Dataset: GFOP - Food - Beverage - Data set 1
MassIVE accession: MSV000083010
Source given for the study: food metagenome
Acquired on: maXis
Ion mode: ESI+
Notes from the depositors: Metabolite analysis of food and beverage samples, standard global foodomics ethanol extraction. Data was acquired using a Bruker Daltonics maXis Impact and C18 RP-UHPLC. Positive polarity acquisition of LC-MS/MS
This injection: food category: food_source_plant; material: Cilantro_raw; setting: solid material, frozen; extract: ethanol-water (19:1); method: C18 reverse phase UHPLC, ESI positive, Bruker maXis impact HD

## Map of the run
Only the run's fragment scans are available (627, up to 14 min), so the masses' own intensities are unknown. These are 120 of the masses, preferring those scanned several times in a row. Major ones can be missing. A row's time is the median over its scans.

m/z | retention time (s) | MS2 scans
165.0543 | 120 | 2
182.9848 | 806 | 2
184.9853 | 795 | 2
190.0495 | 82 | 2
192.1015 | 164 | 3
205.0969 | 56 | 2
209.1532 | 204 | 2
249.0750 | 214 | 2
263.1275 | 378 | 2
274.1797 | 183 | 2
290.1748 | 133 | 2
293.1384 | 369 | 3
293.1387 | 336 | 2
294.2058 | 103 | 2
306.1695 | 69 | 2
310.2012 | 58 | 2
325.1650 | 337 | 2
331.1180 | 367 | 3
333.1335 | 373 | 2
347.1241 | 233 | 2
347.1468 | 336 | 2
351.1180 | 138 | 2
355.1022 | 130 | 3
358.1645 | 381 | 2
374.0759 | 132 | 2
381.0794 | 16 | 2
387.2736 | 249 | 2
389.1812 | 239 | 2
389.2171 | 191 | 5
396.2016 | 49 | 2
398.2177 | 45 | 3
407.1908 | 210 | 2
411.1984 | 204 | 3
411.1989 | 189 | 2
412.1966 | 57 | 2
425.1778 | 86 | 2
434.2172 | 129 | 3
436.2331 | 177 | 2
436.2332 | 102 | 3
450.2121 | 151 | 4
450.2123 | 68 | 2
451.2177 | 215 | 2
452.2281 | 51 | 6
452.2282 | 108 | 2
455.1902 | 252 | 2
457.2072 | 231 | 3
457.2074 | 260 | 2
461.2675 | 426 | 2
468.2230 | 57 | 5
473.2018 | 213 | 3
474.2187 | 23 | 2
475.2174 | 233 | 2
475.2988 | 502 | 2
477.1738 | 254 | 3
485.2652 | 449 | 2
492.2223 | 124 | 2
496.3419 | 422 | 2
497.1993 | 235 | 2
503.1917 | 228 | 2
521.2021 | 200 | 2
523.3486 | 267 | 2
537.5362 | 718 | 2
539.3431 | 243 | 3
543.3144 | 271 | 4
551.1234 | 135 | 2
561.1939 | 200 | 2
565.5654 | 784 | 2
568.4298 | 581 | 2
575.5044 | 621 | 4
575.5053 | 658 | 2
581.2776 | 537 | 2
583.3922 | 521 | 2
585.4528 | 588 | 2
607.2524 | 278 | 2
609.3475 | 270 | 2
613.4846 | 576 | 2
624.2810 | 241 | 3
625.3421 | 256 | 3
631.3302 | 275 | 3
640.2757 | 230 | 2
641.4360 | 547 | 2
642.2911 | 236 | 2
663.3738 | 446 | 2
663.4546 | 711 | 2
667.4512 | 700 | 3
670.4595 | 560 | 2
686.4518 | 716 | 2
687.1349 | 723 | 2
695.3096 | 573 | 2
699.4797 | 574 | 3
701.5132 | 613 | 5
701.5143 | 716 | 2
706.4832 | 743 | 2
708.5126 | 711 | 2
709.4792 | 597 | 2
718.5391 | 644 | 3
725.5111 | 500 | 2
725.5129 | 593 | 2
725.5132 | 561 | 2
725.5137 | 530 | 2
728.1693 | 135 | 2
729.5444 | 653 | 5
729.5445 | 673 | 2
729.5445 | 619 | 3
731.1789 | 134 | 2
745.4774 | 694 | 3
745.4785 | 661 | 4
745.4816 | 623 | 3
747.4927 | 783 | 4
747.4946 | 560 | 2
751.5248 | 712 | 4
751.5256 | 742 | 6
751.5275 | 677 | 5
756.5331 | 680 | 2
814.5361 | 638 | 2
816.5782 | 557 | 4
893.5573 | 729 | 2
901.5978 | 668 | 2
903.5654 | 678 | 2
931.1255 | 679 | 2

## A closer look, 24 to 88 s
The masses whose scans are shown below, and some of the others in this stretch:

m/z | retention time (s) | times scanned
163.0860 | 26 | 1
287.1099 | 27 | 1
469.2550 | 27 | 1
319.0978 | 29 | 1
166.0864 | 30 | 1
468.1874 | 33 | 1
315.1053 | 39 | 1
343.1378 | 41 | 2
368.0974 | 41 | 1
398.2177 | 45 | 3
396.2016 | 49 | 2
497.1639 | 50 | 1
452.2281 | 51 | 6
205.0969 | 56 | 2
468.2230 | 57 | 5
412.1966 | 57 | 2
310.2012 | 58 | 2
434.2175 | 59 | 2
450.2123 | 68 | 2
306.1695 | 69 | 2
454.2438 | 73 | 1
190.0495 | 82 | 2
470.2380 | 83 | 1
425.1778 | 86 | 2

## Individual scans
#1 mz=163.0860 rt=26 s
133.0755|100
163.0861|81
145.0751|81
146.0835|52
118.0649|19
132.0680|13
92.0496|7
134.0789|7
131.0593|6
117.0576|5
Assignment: Ion C9H11N2O+, likely [M+H]+ of C9H10N2O; structure open. (p = 1.00).
Annotated peaks: 92.0496 C6H6N+ loss of C3H5NO | 118.0649 C8H8N+ loss of CH3NO | 131.0593 C8H7N2+ loss of CH4O | 133.0755 C8H9N2+ loss of CH2O | 145.0751 C9H9N2+ loss of H2O | 163.0861 C9H11N2O+ precursor

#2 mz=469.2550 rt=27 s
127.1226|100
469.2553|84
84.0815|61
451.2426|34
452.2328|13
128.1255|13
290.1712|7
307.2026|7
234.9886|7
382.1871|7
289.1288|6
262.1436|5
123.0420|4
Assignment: Mass differences fit H2O to 451.2426. Tentative formulas, best first: C23H37N2O8+, score 0.75. Under C23H37N2O8+: fragment formulas: 451.2426 C23H35N2O7+, 382.1871 C19H28NO7+, 289.1288 C13H21O7+, 262.1436 C15H20NO3+, 127.1226 C7H15N2+, 84.0815 C5H10N+. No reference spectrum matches.

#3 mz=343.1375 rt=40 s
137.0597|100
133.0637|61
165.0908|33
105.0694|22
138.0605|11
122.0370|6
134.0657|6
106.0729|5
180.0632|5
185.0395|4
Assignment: Ion formula C16H23O8+; adduct and structure open. (p = 0.98).
Annotated peaks: 105.0694 C8H9+ | 133.0637 C9H9O+ | 137.0597 C8H9O2+ | 165.0908 C10H13O2+ loss of C6H10O6

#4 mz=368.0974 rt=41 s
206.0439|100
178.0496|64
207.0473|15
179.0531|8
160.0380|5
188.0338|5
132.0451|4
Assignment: Ion C16H18NO9+, likely [M+H]+ of C16H17NO9; structure open. (p = 0.98).
Annotated peaks: 132.0451 C8H6NO+ | 160.0380 C9H6NO2+ | 178.0496 C9H8NO3+ loss of C7H10O6 | 188.0338 C10H6NO3+ loss of C6H12O6 | 206.0439 C10H8NO4+ loss of C6H10O5
Structure candidates for C16H17NO9 [M+H]+, most likely first: Xanthurenate-8-O-glucoside, O=C(O)c1cc(O)c2cccc(OC3OC(CO)C(O)C(O)C3O)c2n1, p=0.19 | O=C(O)c1cc(OC2OC(CO)C(O)C(O)C2O)c2cccc(O)c2n1, p=0.03 | something else, p=0.78

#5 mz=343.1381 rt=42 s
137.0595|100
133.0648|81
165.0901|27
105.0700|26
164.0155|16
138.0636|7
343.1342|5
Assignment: Ion formula C16H23O8+; adduct and structure open. (p = 0.98).
Annotated peaks: 105.0700 C8H9+ | 133.0648 C9H9O+ | 137.0595 C8H9O2+ | 165.0901 C10H13O2+ loss of C6H10O6 | 343.1342 C16H23O8+ precursor

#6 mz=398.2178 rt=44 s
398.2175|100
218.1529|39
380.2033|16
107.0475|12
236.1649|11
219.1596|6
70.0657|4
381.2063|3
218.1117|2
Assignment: Ion C20H32NO7+, likely [M+H]+ of C20H31NO7; structure open. (p = 0.98).
Annotated peaks: 70.0657 C4H8N+ | 218.1529 C14H20NO+ loss of C6H12O6 | 219.1596 C11H23O4+ loss of C9H9NO3 | 236.1649 C14H22NO2+ loss of C6H10O5 | 380.2033 C20H30NO6+ loss of H2O | 398.2175 C20H32NO7+ precursor

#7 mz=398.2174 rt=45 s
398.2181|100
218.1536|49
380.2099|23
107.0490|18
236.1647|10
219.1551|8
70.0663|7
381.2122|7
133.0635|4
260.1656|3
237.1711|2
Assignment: Ion C20H32NO7+, likely [M+H]+ of C20H31NO7; structure open. (p = 0.98).
Annotated peaks: 70.0663 C4H8N+ | 107.0490 C7H7O+ | 133.0635 C9H9O+ | 218.1536 C14H20NO+ loss of C6H12O6 | 236.1647 C14H22NO2+ loss of C6H10O5 | 237.1711 C11H25O5+ loss of C9H7NO2 | 260.1656 C16H22NO2+ loss of C4H10O5 | 398.2181 C20H32NO7+ precursor

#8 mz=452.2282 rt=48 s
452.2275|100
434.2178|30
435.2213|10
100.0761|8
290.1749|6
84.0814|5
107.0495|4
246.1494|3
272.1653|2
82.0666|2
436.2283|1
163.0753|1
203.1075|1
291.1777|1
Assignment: Tentative composition C23H34NO8+. (p = 0.66).
Annotated peaks: 84.0814 C5H10N+ | 100.0761 C5H10NO+ | 107.0495 C7H7O+ | 163.0753 C10H11O2+ | 203.1075 C13H15O2+ | 246.1494 C15H20NO2+ | 272.1653 C17H22NO2+ loss of C6H12O6 | 290.1749 C17H24NO3+ loss of C6H10O5 | 434.2178 C23H32NO7+ loss of H2O | 452.2275 C23H34NO8+ precursor

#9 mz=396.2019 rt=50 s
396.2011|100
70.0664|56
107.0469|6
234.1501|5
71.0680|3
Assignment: Fragments with one fitting formula: 70.0664 C4H8N+. No confident formula. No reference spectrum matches.

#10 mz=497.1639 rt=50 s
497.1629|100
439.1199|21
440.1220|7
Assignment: Ion C21H30NaO12+, likely [M+Na]+ of C21H30O12; structure open. (p = 0.78)

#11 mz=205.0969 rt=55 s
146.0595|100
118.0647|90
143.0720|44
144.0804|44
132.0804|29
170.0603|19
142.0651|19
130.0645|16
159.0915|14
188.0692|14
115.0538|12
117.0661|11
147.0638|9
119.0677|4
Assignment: [M+H]+ of Tryptophan (C11H12N2O2); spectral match. NC(Cc1c[nH]c2ccccc12)C(=O)O.
Annotated peaks: 115.0538 C9H7+ loss of C2H6N2O2 | 117.0661 C4H9N2O2+ loss of C7H4 | 118.0647 C8H8N+ (piece *c1c[nH]c2ccccc12) | 130.0645 C9H8N+ indolylmethyl (quinolinium) | 132.0804 C9H10N+ (piece *Cc1c[nH]c2ccccc12) | 142.0651 C10H8N+ loss of CH5NO2 | 144.0804 C10H10N+ loss of CH3NO2 | 146.0595 C9H8NO+ loss of C2H5NO | 159.0915 C10H11N2+ tryptophan immonium | 170.0603 C11H8NO+ loss of H2O + NH3 | 188.0692 C11H10NO2+ loss of NH3

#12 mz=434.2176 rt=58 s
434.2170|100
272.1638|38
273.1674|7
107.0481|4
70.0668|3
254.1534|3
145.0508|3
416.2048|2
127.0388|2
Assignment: Ion C23H32NO7+, likely [M+H]+ of C23H31NO7; structure open. (p = 0.93).
Annotated peaks: 107.0481 C7H7O+ | 127.0388 C6H7O3+ | 254.1534 C17H20NO+ loss of C6H12O6 | 272.1638 C17H22NO2+ loss of C6H10O5 | 416.2048 C23H30NO6+ loss of H2O | 434.2170 C23H32NO7+ precursor

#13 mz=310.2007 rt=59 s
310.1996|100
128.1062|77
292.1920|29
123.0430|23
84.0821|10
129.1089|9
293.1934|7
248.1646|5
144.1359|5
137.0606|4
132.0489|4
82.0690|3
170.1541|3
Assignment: Tentative composition C17H28NO4+. (p = 0.72).
Annotated peaks: 123.0430 C7H7O2+ loss of C10H21NO2 | 128.1062 C7H14NO+ loss of C10H14O3 | 137.0606 C8H9O2+ loss of C9H19NO2 | 170.1541 C10H20NO+ loss of C7H8O3 | 248.1646 C15H22NO2+ loss of C2H6O2 | 292.1920 C17H26NO3+ loss of H2O | 310.1996 C17H28NO4+ precursor

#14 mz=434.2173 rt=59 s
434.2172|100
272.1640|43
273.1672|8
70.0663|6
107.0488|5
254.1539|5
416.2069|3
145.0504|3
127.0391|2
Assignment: Ion C23H32NO7+, likely [M+H]+ of C23H31NO7; structure open. (p = 0.93).
Annotated peaks: 70.0663 C4H8N+ | 107.0488 C7H7O+ | 127.0391 C6H7O3+ | 145.0504 C6H9O4+ | 254.1539 C17H20NO+ loss of C6H12O6 | 272.1640 C17H22NO2+ loss of C6H10O5 | 416.2069 C23H30NO6+ loss of H2O | 434.2172 C23H32NO7+ precursor

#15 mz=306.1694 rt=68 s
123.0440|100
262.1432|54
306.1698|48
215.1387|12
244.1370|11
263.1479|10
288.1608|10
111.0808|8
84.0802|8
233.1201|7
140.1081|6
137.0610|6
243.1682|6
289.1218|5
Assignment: Ion formula C17H24NO4+; adduct and structure open. (p = 0.99).
Annotated peaks: 84.0802 C5H10N+ | 111.0808 C7H11O+ loss of C10H13NO3 | 123.0440 C7H7O2+ loss of C10H17NO2 | 140.1081 C8H14NO+ loss of C9H10O3 | 262.1432 C15H20NO3+ loss of C2H4O | 288.1608 C17H22NO3+ loss of H2O | 306.1698 C17H24NO4+ precursor

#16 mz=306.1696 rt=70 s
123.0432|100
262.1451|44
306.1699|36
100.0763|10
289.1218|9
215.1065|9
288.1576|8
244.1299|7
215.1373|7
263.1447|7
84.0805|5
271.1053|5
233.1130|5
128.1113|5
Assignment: Ion formula C17H24NO4+; adduct and structure open. (p = 0.99).
Annotated peaks: 84.0805 C5H10N+ | 100.0763 C5H10NO+ | 123.0432 C7H7O2+ loss of C10H17NO2 | 215.1065 C14H15O2+ loss of C3H9NO2 | 262.1451 C15H20NO3+ loss of C2H4O | 288.1576 C17H22NO3+ loss of H2O | 306.1699 C17H24NO4+ precursor

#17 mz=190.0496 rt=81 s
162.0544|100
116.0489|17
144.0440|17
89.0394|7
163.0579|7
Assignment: Putatively Kynurenic acid (C10H7NO3, [M+H]+): O=C(O)c1cc(=O)c2ccccc2[nH]1 Could also be 1-oxo-1,2-dihydroisoquinoline-3-carboxylic acid (O=C(O)c1cc2ccccc2c(=O)[nH]1).
Annotated peaks: 89.0394 C7H5+ loss of C3H3NO3 | 116.0489 C8H6N+ loss of C2H2O3 | 144.0440 C9H6NO+ loss of CH2O2 | 162.0544 C9H8NO2+ loss of CO

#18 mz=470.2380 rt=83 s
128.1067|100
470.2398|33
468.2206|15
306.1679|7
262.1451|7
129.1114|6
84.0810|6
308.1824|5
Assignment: Tentative formulas, best first: C23H36NO9+, score 0.60. Under C23H36NO9+: peaks explained: 306.1679 C17H24NO4+, 262.1451 C15H20NO3+. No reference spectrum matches.

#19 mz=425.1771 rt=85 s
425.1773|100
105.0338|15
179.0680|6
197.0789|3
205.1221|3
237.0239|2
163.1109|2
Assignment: Tentative formulas, best first: C19H30NaO9+, score 0.26. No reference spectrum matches.

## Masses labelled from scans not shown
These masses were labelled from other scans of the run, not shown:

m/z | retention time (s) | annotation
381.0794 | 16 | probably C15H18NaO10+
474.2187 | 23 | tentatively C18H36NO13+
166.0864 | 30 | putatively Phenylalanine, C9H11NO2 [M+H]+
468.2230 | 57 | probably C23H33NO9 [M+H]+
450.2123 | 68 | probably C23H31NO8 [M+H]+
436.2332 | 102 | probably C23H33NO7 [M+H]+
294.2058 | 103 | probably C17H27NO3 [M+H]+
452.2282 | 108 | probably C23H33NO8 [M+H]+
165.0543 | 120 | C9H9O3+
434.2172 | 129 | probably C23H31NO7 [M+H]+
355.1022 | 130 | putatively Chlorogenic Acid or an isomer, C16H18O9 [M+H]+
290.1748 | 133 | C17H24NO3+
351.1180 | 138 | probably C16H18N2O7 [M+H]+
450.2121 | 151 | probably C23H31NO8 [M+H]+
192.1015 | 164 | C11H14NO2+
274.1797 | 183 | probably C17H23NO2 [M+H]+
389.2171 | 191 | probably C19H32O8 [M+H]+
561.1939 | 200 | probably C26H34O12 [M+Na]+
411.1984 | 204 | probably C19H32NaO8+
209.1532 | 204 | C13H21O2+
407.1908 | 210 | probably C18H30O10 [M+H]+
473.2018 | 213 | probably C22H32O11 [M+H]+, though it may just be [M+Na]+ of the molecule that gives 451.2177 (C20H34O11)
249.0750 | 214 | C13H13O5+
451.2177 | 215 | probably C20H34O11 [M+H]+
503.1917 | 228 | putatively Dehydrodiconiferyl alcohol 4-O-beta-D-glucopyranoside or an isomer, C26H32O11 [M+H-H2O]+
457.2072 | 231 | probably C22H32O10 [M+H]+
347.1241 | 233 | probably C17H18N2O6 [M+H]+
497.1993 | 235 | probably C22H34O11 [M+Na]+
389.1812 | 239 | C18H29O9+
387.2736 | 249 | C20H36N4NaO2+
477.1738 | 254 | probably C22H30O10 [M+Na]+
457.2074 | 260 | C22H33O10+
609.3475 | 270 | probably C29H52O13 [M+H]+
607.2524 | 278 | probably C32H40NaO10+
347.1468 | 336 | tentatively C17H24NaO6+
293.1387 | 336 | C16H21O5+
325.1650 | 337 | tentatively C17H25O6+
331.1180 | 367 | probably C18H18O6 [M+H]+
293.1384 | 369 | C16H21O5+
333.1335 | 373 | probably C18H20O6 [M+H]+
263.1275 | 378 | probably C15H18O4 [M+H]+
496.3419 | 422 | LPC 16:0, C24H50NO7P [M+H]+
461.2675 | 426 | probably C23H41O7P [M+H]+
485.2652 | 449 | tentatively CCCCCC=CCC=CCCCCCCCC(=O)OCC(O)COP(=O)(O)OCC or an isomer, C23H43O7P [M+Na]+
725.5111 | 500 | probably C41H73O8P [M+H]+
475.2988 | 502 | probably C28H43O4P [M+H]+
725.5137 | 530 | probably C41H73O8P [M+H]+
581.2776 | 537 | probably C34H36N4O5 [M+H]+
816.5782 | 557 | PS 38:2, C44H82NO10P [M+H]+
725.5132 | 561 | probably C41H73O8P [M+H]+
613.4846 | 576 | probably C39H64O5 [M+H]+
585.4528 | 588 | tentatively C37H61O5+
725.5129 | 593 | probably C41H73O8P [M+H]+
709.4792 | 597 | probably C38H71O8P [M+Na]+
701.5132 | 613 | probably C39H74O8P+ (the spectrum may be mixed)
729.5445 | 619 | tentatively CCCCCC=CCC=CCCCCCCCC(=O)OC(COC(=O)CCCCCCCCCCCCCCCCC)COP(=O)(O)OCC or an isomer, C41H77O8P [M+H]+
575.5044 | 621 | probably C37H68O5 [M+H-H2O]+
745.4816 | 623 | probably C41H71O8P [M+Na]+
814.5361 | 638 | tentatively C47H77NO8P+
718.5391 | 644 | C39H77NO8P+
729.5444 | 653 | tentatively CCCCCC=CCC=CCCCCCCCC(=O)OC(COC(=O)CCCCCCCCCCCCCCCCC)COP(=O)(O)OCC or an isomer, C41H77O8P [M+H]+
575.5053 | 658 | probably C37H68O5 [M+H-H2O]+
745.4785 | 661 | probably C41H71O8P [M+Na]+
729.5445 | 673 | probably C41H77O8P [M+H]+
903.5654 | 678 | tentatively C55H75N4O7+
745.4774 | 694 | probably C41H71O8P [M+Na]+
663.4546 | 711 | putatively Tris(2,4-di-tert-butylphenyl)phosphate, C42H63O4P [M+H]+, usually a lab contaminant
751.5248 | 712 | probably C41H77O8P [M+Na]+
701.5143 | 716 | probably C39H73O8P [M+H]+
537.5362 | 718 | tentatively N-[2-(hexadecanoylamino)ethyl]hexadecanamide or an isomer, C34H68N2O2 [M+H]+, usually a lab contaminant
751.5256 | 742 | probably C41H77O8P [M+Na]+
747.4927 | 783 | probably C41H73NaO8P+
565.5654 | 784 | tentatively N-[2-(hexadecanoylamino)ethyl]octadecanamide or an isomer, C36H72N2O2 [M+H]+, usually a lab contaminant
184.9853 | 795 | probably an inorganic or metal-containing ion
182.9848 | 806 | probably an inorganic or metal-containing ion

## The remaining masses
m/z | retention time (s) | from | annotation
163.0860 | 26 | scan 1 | probably C9H10N2O [M+H]+
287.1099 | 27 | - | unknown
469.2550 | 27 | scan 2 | unknown
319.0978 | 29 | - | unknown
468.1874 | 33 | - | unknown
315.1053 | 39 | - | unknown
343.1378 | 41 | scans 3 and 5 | C16H23O8+
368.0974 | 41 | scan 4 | probably C16H17NO9 [M+H]+
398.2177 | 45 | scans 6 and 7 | probably C20H31NO7 [M+H]+
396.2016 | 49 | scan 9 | unknown
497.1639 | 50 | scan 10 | probably C21H30O12 [M+Na]+
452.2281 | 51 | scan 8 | tentatively C23H34NO8+
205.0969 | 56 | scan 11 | putatively Tryptophan, C11H12N2O2 [M+H]+
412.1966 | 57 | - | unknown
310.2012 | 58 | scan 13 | tentatively C17H28NO4+
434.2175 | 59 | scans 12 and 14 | probably C23H31NO7 [M+H]+
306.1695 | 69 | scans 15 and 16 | C17H24NO4+
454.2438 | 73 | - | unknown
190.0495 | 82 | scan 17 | putatively Kynurenic acid or an isomer, C10H7NO3 [M+H]+
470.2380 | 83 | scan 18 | unknown
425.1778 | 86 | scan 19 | unknown
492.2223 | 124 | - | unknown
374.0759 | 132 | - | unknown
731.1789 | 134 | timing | probably [2M+Na]+ of the molecule that gives 355.1022 (putatively Chlorogenic Acid or an isomer)
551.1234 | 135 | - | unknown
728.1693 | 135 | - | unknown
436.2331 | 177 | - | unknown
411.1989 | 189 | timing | probably [M+Na]+ of the molecule that gives 389.2171 (C19H32O8)
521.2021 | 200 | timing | probably [M+H-H2O]+ of the molecule that gives 561.1939 (C26H34O12)
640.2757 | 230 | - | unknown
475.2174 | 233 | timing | probably [M+H]+ of the molecule that gives 497.1993 (C22H34O11)
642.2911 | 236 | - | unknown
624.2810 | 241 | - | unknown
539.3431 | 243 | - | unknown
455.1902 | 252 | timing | probably [M+H]+ of the molecule that gives 477.1738 (C22H30O10)
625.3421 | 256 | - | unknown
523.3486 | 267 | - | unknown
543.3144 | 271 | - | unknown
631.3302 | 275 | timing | probably [M+Na]+ of the molecule that gives 609.3475 (C29H52O13)
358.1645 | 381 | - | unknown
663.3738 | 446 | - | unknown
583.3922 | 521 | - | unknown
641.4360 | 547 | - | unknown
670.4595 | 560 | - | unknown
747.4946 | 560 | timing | probably [M+Na]+ of the molecule that gives 725.5132 (C41H73O8P)
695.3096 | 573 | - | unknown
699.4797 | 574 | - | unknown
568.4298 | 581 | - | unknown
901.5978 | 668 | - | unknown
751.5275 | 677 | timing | probably [M+Na]+ of the molecule that gives 729.5445 (C41H77O8P)
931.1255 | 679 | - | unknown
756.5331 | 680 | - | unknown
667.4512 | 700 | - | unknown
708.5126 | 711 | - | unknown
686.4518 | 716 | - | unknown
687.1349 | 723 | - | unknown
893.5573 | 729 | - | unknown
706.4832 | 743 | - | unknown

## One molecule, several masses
- At 130 s, 2 masses probably come from one molecule, putatively Chlorogenic Acid or an isomer (C16H18O9): 355.1022 [M+H]+ and 731.1789 [2M+Na]+.
- At 191 s, 2 masses probably come from one molecule, C19H32O8: 389.2171 [M+H]+ and 411.1989 [M+Na]+.
- At 200 s, 2 masses probably come from one molecule, C26H34O12: 561.1939 [M+Na]+ and 521.2021 [M+H-H2O]+.
- At 235 s, 2 masses probably come from one molecule, C22H34O11: 497.1993 [M+Na]+ and 475.2174 [M+H]+.
- At 254 s, 2 masses probably come from one molecule, C22H30O10: 477.1738 [M+Na]+ and 455.1902 [M+H]+.
- At 270 s, 2 masses probably come from one molecule, C29H52O13: 609.3475 [M+H]+ and 631.3302 [M+Na]+.
- At 561 s, 2 masses probably come from one molecule, C41H73O8P: 725.5132 [M+H]+ and 747.4946 [M+Na]+.
- At 673 s, 2 masses probably come from one molecule, C41H77O8P: 729.5445 [M+H]+ and 751.5275 [M+Na]+.